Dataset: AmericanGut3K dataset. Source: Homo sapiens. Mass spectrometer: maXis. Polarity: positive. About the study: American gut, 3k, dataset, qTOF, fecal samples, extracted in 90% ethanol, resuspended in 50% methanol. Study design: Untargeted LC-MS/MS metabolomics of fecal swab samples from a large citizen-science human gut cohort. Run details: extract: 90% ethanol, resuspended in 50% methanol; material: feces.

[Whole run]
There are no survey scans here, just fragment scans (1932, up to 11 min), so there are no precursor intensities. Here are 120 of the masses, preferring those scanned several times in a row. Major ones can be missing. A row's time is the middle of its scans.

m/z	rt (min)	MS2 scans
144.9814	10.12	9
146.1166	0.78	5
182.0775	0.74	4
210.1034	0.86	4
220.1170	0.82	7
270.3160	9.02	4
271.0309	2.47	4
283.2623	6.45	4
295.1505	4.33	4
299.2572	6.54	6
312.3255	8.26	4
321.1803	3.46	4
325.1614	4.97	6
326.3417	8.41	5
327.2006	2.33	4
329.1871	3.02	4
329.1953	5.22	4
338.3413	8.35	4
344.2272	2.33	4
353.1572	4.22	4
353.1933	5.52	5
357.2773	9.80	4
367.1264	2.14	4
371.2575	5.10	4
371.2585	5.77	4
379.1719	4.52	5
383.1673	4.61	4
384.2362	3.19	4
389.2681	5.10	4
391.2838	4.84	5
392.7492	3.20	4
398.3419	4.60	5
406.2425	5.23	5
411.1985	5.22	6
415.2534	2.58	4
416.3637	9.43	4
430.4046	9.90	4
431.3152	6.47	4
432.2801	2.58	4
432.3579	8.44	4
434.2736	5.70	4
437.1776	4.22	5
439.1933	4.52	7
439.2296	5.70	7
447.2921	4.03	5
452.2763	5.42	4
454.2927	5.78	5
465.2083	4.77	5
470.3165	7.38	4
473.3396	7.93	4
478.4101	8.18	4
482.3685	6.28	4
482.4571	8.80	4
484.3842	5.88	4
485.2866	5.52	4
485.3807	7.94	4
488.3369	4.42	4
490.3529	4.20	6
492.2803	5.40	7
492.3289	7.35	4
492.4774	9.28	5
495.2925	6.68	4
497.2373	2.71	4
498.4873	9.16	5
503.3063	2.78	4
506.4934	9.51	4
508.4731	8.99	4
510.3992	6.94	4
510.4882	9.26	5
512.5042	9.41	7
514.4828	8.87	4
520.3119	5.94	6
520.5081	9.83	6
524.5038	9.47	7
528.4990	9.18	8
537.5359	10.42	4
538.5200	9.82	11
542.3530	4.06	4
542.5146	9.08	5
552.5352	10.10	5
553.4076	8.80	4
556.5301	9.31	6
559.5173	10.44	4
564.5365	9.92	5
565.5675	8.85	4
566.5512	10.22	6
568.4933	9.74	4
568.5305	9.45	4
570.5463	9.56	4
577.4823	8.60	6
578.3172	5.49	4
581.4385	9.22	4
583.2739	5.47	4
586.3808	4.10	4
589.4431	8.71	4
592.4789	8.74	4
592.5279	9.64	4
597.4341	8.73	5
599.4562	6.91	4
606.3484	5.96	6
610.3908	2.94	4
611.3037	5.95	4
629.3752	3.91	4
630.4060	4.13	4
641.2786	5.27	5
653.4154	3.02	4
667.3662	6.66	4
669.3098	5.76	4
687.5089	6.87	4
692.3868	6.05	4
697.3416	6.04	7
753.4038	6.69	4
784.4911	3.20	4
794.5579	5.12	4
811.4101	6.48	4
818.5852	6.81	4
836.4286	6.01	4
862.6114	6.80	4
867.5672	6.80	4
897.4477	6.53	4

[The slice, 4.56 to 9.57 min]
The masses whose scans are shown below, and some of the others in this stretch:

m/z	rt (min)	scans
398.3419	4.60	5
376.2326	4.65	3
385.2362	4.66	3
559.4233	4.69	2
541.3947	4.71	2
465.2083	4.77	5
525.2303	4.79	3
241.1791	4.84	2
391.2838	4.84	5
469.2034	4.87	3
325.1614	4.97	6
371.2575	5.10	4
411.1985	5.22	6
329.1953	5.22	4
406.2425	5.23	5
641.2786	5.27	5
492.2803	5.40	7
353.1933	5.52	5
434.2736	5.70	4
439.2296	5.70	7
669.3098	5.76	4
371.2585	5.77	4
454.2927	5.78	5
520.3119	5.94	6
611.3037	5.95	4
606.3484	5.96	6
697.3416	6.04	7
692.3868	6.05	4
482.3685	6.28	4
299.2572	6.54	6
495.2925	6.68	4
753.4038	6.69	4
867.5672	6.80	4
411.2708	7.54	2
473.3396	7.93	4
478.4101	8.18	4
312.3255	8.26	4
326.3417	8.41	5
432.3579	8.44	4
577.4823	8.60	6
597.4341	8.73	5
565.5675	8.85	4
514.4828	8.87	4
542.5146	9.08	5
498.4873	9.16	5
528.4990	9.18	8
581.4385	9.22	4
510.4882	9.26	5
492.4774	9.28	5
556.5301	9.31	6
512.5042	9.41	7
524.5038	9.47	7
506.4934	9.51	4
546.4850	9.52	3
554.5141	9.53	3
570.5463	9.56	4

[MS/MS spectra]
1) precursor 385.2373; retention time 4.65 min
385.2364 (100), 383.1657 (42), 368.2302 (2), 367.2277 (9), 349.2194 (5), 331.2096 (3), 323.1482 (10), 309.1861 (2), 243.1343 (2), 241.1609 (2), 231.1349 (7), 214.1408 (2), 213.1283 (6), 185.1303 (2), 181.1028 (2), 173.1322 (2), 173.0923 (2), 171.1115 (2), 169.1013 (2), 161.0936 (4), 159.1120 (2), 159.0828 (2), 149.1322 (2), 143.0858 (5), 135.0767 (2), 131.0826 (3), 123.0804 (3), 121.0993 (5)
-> Ion formula probably C24H33O4+.

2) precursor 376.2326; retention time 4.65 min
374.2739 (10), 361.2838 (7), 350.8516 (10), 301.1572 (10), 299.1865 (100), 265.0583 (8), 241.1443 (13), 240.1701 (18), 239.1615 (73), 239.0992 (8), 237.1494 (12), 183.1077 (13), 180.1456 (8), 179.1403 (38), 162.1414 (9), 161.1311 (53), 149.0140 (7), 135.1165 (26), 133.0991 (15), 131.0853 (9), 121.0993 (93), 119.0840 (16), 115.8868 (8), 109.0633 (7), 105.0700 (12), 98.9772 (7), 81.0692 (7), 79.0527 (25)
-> Ion C18H34NO7+, likely [M+NH4]+ of C18H30O7; structure open. Confidence 0.94.
Peak formulas, by exact mass:
  79.0527: C6H7+
  81.0692: C6H9+
  105.0700: C8H9+
  109.0633: C7H9O+
  119.0840: C9H11+
  121.0993: C9H13+
  131.0853: C10H11+
  133.0991: C10H13+
  135.1165: C10H15+
  161.1311: C12H17+
  239.1615: C14H23O3+ (loss of C4H11NO4)
  241.1443: C16H19NO+•

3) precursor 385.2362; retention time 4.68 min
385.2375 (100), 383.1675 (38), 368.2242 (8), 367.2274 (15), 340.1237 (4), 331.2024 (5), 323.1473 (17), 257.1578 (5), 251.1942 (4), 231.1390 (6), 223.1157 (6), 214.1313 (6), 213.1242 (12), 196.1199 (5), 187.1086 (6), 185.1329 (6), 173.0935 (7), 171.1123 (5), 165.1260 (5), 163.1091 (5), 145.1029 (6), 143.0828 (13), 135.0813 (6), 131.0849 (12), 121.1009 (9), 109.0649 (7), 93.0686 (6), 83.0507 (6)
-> Neutral losses: 3 H2O to 331.2024. By mass alone: 131.0849 C10H11+, 121.1009 C9H13+, 109.0649 C7H9O+, 93.0686 C7H9+. No confident formula. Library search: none.

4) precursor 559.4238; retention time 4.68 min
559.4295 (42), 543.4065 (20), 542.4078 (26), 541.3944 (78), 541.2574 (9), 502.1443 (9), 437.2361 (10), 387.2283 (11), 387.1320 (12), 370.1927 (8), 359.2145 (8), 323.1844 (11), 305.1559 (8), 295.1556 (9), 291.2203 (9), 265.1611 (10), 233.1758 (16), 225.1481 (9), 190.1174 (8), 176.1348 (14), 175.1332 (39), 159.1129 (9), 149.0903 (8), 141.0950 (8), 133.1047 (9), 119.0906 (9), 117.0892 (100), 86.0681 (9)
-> By mass alone: 149.0903 C5H13N2O3+. No confident formula. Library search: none.

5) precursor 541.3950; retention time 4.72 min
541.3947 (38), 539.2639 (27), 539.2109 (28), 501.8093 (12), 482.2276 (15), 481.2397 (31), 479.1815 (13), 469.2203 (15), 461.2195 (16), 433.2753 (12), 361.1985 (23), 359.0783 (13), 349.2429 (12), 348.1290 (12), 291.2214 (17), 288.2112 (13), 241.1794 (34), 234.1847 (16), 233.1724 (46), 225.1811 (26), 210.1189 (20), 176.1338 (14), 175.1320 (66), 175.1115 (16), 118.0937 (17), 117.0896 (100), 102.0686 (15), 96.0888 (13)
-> Likely PPG (9), CC(O)COC(C)COC(C)COC(C)COC(C)COC(C)COC(C)COC(C)COC(C)CO (C27H56O10, [M+H]+).

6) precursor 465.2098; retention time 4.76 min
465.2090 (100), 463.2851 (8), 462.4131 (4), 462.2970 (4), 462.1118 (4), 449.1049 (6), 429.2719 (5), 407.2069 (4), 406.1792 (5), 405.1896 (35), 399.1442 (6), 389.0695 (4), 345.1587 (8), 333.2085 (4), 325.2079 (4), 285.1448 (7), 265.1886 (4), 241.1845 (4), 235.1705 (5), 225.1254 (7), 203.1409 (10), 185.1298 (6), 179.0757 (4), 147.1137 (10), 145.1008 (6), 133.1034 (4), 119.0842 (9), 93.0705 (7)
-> Ion formula probably C22H34NaO9+.

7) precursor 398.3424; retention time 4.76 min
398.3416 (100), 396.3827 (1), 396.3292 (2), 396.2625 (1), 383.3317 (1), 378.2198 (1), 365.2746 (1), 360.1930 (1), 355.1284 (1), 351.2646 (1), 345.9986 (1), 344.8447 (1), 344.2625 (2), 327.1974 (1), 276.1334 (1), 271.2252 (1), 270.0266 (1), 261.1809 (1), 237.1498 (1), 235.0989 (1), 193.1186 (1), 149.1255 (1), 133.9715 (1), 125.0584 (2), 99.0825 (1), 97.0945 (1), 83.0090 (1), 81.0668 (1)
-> Ion formula probably C27H44NO+. A better scan would help confirm this.

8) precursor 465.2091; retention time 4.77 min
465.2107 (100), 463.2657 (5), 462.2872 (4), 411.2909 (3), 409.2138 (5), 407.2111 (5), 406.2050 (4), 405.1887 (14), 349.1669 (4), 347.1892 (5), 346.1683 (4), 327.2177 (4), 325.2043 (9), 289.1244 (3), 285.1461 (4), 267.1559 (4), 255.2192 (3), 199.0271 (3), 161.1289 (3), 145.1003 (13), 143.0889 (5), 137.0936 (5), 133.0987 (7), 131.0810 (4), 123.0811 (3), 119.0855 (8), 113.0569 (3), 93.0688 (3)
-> By mass alone: 145.1003 C11H13+, 119.0855 C9H11+, 93.0688 C7H9+. No confident formula. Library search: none.

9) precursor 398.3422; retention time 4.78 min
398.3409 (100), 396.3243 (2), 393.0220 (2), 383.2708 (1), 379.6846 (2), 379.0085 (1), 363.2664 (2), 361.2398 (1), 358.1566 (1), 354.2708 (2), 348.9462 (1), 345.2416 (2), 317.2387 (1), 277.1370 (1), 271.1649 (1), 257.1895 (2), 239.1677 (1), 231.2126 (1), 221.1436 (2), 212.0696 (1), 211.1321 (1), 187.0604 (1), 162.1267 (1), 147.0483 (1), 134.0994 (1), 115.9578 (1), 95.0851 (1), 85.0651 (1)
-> Ion formula probably C27H44NO+.

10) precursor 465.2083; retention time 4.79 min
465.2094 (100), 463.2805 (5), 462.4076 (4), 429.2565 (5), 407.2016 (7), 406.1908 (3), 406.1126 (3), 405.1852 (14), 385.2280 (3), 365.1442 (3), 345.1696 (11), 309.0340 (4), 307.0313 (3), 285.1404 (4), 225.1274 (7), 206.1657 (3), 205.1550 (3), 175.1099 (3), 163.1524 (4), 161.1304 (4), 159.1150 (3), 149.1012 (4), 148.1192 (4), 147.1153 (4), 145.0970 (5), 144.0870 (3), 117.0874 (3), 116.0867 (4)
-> Neutral losses: C2H4O2 to 405.1852. By mass alone: 159.1150 C12H15+, 147.1153 C11H15+. No confident formula. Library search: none.

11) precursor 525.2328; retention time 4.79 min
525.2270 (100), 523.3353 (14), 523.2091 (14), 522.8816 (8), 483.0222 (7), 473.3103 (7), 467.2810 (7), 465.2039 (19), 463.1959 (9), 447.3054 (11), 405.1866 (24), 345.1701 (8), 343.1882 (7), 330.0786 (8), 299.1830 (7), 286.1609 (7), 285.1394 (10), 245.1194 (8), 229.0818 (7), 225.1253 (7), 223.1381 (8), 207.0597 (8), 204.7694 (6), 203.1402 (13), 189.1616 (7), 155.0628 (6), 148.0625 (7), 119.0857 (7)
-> Ion formula probably C24H38NaO11+. A better scan would help confirm this.

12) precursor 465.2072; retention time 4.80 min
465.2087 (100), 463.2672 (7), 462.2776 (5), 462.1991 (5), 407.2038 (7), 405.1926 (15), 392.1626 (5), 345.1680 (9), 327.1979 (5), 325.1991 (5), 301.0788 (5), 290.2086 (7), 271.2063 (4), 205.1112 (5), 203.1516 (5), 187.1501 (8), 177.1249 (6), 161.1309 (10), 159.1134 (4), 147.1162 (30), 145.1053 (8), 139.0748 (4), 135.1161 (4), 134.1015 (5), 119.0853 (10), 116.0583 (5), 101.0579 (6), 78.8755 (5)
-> Ion formula probably C22H34NaO9+. A better scan would help confirm this.

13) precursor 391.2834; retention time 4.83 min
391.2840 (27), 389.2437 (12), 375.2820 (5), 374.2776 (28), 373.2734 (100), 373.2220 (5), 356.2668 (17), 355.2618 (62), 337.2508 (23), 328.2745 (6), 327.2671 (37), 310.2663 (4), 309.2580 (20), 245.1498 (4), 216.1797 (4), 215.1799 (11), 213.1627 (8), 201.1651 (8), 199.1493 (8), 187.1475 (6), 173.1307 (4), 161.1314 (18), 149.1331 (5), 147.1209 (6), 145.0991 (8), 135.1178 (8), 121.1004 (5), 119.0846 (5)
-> Tentatively 12-Ketolithocholic acid, CC(CCC(=O)O)C1CCC2C3CCC4CC(O)CCC4(C)C3CC(=O)C12C (C24H38O4, [M+H]+).

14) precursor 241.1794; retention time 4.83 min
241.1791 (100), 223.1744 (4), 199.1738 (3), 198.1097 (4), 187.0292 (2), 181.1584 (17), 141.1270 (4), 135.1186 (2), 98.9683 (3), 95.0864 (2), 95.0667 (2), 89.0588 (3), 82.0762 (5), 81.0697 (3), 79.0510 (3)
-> Ion formula probably C14H25O3+. Confidence 0.79.
Peak formulas, by exact mass:
  81.0697: C6H9+ (loss of C8H16O3)
  141.1270: C9H17O+ (loss of C5H8O2)
  181.1584: C12H21O+ (loss of C2H4O2)
  241.1791: C14H25O3+ (precursor)
Chance of each structure for C14H24O3 [M+H]+:
  2,5-dimethoxy-3-(6-methylhept-5-enyl)-2,5-dihydrofuran, COC1C=C(CCCCC=C(C)C)C(OC)O1: 0.10
  [2-(7-hydroxyheptyl)cyclopenten-1-yl] acetate, CC(=O)OC1=C(CCCCCCCO)CCC1: 0.06
  (5-acetyl-3,6-dimethyloct-6-enyl) acetate, CC=C(C)C(CC(C)CCOC(C)=O)C(C)=O: 0.04
  something else: 0.80

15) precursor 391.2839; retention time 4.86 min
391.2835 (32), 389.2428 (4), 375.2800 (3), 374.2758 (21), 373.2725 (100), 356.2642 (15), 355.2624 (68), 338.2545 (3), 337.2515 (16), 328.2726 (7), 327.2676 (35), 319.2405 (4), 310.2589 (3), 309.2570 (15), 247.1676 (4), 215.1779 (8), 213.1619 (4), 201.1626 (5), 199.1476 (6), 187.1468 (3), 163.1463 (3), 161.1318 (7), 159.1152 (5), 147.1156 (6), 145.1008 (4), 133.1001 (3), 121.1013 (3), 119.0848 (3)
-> Tentatively 12-Ketolithocholic acid, CC(CCC(=O)O)C1CCC2C3CCC4CC(O)CCC4(C)C3CC(=O)C12C (C24H38O4, [M+H]+). Confidence 0.59.
Peak formulas, by exact mass:
  145.1008: C11H13+
  147.1156: C11H15+
  159.1152: C12H15+
  161.1318: C12H17+
  199.1476: C15H19+ (loss of C9H20O4)
  201.1626: C15H21+ (loss of C9H18O4)
  215.1779: C16H23+ (loss of C8H16O4)
  309.2570: C23H33+
  319.2405: C24H31+
  327.2676: C23H35O+ (loss of CH2O2 + H2O)
  337.2515: C24H33O+ (loss of 3 H2O)
  355.2624: C24H35O2+ (loss of 2 H2O)
  373.2725: C24H37O3+ (loss of H2O)
  391.2835: C24H39O4+ (precursor)
Chance of each structure for C24H38O4 [M+H]+:
  12-Ketolithocholic acid, CC(CCC(=O)O)C1CCC2C3CCC4CC(O)CCC4(C)C3CC(=O)C12C: 0.59
  CC(CCC(=O)O)C1CCC2C3CCC4CCCCC4(C)C3C(=O)C(O)C12C: 0.07
  3beta-Hydroxy-11-oxo-5beta-cholan-24-oic Acid, CC(CCC(=O)O)C1CCC2C3CCC4CC(O)CCC4(C)C3C(=O)CC12C: 0.04
  3a,7k-chenodeoxy-cholic-acid, CC(CCC(=O)O)C1CCC2C3C(=O)CC4CC(O)CCC4(C)C3CCC12C: 0.04
  7beta-Hydroxy-12-oxo-5beta-cholan-24-oic Acid, CC(CCC(=O)O)C1CCC2C3C(O)CC4CCCCC4(C)C3CC(=O)C12C: 0.04
  something else: 0.22

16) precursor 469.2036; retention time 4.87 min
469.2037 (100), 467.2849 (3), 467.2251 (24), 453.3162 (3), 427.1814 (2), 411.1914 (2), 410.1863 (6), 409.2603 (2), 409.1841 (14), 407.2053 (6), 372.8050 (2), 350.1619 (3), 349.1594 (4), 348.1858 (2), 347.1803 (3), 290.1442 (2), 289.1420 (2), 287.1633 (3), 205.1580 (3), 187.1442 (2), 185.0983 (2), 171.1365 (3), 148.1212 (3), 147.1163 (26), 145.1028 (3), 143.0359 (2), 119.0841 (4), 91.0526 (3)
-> Ion formula probably C21H34NaO10+. A better scan would help confirm this. Confidence 0.78.
Peak formulas, by exact mass:
  91.0526: C7H7+
  119.0841: C9H11+
  147.1163: C11H15+
  171.1365: C10H19O2+
  205.1580: C14H21O+
  287.1633: C18H23O3+
  349.1594: C17H26NaO6+ (loss of C4H8O4)
  409.1841: C21H29O8+
  469.2037: C21H34NaO10+ (precursor)

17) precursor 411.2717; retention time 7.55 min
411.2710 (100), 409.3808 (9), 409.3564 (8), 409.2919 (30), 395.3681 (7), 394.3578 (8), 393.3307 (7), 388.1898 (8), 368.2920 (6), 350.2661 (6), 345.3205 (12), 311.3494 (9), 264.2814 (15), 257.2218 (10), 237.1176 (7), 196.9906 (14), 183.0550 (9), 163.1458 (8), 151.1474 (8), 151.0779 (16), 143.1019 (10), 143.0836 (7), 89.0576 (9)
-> By mass alone: 151.1474 C11H19+, 143.0836 C11H11+. No confident formula. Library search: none.

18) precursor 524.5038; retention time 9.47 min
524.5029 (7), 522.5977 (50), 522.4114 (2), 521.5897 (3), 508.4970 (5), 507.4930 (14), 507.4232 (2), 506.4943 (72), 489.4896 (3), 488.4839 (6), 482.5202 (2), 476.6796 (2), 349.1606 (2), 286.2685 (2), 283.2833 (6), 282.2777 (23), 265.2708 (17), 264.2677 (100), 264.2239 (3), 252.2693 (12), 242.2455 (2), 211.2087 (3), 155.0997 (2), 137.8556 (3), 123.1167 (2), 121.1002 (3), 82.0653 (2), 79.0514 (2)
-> [M+H]+ of Cer 18:1;O2/15:0, C33H65NO3 (rule-based lipid annotation).
Peak formulas, by exact mass:
  264.2677: C18H34N+
  282.2777: C18H36NO+
  524.5029: C33H66NO3+ (precursor)

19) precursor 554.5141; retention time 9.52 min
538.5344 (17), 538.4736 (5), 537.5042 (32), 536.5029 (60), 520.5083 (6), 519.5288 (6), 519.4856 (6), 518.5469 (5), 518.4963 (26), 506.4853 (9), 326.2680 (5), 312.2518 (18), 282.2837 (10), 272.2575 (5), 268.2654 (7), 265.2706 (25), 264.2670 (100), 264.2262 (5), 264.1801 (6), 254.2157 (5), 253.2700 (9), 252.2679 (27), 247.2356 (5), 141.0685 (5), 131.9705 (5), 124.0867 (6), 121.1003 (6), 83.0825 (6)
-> Ion C34H68NO4+, likely [M+H]+ of C34H67NO4; structure open. A better scan would help confirm this. Confidence 0.75.
Peak formulas, by exact mass:
  121.1003: C9H13+
  141.0685: C11H9+
  252.2679: C17H34N+
  264.2670: C18H34N+
  272.2575: C16H34NO2+
  312.2518: C18H34NO3+
  326.2680: C19H36NO3+
  536.5029: C34H66NO3+ (loss of H2O)

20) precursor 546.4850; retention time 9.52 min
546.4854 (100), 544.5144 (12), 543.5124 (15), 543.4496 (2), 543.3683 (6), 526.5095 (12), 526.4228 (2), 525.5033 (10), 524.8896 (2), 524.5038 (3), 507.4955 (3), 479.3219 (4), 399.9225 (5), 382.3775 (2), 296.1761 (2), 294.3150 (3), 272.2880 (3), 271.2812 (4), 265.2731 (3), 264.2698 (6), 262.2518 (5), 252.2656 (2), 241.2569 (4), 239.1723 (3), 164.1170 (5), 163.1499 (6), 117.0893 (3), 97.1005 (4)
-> Elutes with scan 18, and together they fit one molecule, C33H65NO3, as [M+H]+ there and [M+Na]+ here. So this ion is probably C33H65NNaO3+.

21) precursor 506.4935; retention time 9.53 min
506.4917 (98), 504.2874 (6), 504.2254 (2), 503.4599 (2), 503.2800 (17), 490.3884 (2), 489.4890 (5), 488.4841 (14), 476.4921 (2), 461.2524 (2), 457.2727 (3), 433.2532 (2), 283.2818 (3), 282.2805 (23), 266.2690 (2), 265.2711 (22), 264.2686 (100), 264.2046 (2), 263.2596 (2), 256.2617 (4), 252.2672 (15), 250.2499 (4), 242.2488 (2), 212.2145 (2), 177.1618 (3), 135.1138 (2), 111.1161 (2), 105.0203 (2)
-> Elutes with scan 18, and together they fit one molecule, C33H65NO3, as [M+H]+ there and [M+H-H2O]+ here. So this ion is probably C33H64NO2+.

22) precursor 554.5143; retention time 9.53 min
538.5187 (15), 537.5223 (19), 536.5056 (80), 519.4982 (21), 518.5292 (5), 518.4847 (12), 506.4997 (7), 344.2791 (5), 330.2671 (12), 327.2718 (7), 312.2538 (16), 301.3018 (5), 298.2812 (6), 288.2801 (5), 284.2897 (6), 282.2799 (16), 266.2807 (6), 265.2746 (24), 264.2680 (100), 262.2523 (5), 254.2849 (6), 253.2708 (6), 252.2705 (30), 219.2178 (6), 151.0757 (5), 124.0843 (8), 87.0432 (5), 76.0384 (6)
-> Composition C34H68NO4+; not identified further. A better scan would help confirm this.

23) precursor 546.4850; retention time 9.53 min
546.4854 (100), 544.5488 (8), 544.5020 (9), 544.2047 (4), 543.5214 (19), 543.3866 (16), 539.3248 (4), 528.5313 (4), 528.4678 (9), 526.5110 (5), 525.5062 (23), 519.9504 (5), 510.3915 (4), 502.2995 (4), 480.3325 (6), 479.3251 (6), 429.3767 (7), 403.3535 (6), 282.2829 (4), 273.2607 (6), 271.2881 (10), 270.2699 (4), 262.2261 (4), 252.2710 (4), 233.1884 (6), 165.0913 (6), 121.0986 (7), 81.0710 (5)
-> Elutes with scan 18, and the two masses fit one molecule, C33H65NO3, as [M+H]+ there and [M+Na]+ here. That would make the ion C33H65NNaO3+.

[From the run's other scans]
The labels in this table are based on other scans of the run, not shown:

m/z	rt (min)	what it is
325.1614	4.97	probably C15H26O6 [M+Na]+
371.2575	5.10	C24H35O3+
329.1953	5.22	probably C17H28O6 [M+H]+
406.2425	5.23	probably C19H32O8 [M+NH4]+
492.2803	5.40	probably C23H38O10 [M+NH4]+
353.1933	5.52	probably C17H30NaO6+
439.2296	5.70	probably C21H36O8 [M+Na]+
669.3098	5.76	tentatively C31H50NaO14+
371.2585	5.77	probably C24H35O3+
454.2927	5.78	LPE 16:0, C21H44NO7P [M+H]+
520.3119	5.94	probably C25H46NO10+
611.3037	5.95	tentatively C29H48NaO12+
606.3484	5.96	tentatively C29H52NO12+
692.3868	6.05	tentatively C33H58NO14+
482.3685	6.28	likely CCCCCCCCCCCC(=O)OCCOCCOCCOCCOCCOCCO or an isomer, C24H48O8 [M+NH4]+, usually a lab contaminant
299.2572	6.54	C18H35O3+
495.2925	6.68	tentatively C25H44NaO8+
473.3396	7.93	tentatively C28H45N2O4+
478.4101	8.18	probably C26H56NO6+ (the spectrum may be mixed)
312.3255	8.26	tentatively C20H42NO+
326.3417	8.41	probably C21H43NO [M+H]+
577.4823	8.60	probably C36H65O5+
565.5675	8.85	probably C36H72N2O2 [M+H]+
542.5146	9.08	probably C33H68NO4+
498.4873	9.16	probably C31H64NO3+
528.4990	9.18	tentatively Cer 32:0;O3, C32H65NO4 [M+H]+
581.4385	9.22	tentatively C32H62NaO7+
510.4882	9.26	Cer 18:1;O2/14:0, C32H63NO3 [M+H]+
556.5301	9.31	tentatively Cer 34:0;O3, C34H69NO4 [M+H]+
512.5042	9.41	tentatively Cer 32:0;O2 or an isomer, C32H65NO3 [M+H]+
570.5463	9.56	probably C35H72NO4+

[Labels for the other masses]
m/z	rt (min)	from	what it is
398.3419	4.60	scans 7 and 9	tentatively C27H44NO+
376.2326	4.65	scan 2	probably C18H30O7 [M+NH4]+
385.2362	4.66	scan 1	tentatively C24H33O4+
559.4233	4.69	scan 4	unknown
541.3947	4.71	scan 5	likely PPG (9), C27H56O10 [M+H]+, usually a lab contaminant
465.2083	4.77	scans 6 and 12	tentatively C22H34NaO9+
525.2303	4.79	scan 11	tentatively C24H38NaO11+
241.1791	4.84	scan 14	tentatively C14H25O3+
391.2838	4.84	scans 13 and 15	tentatively 12-Ketolithocholic acid, C24H38O4 [M+H]+
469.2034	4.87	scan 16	tentatively C21H34NaO10+
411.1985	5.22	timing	probably [M+Na]+ of the molecule that gives 406.2425 (C19H32O8)
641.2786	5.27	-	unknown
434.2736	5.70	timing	probably [M+NH4]+ of the molecule that gives 439.2296 (C21H36O8)
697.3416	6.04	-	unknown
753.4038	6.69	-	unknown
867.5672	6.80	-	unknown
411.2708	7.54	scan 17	unknown
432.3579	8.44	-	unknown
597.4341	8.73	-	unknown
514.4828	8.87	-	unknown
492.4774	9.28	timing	probably [M+H-H2O]+ of the molecule that gives 510.4882 (Cer 18:1;O2/14:0)
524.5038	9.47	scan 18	Cer 18:1;O2/15:0, C33H65NO3 [M+H]+
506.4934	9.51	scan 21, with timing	probably [M+H-H2O]+ of the molecule that gives 524.5038 (Cer 18:1;O2/15:0)
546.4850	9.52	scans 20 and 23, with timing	probably [M+Na]+ of the molecule that gives 524.5038 (Cer 18:1;O2/15:0)
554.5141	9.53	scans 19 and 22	probably C34H67NO4 [M+H]+

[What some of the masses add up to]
- At 5.23 min, 2 masses probably come from one molecule, C19H32O8: 406.2425 [M+NH4]+ and 411.1985 [M+Na]+.
- At 5.70 min, 2 masses probably come from one molecule, C21H36O8: 439.2296 [M+Na]+ and 434.2736 [M+NH4]+.
- At 9.26 min, 2 masses probably come from one molecule, Cer 18:1;O2/14:0 (C32H63NO3): 510.4882 [M+H]+ and 492.4774 [M+H-H2O]+.
- At 9.47 min, 3 masses probably come from one molecule, Cer 18:1;O2/15:0 (C33H65NO3): 524.5038 [M+H]+, 546.4850 [M+Na]+ and 506.4934 [M+H-H2O]+.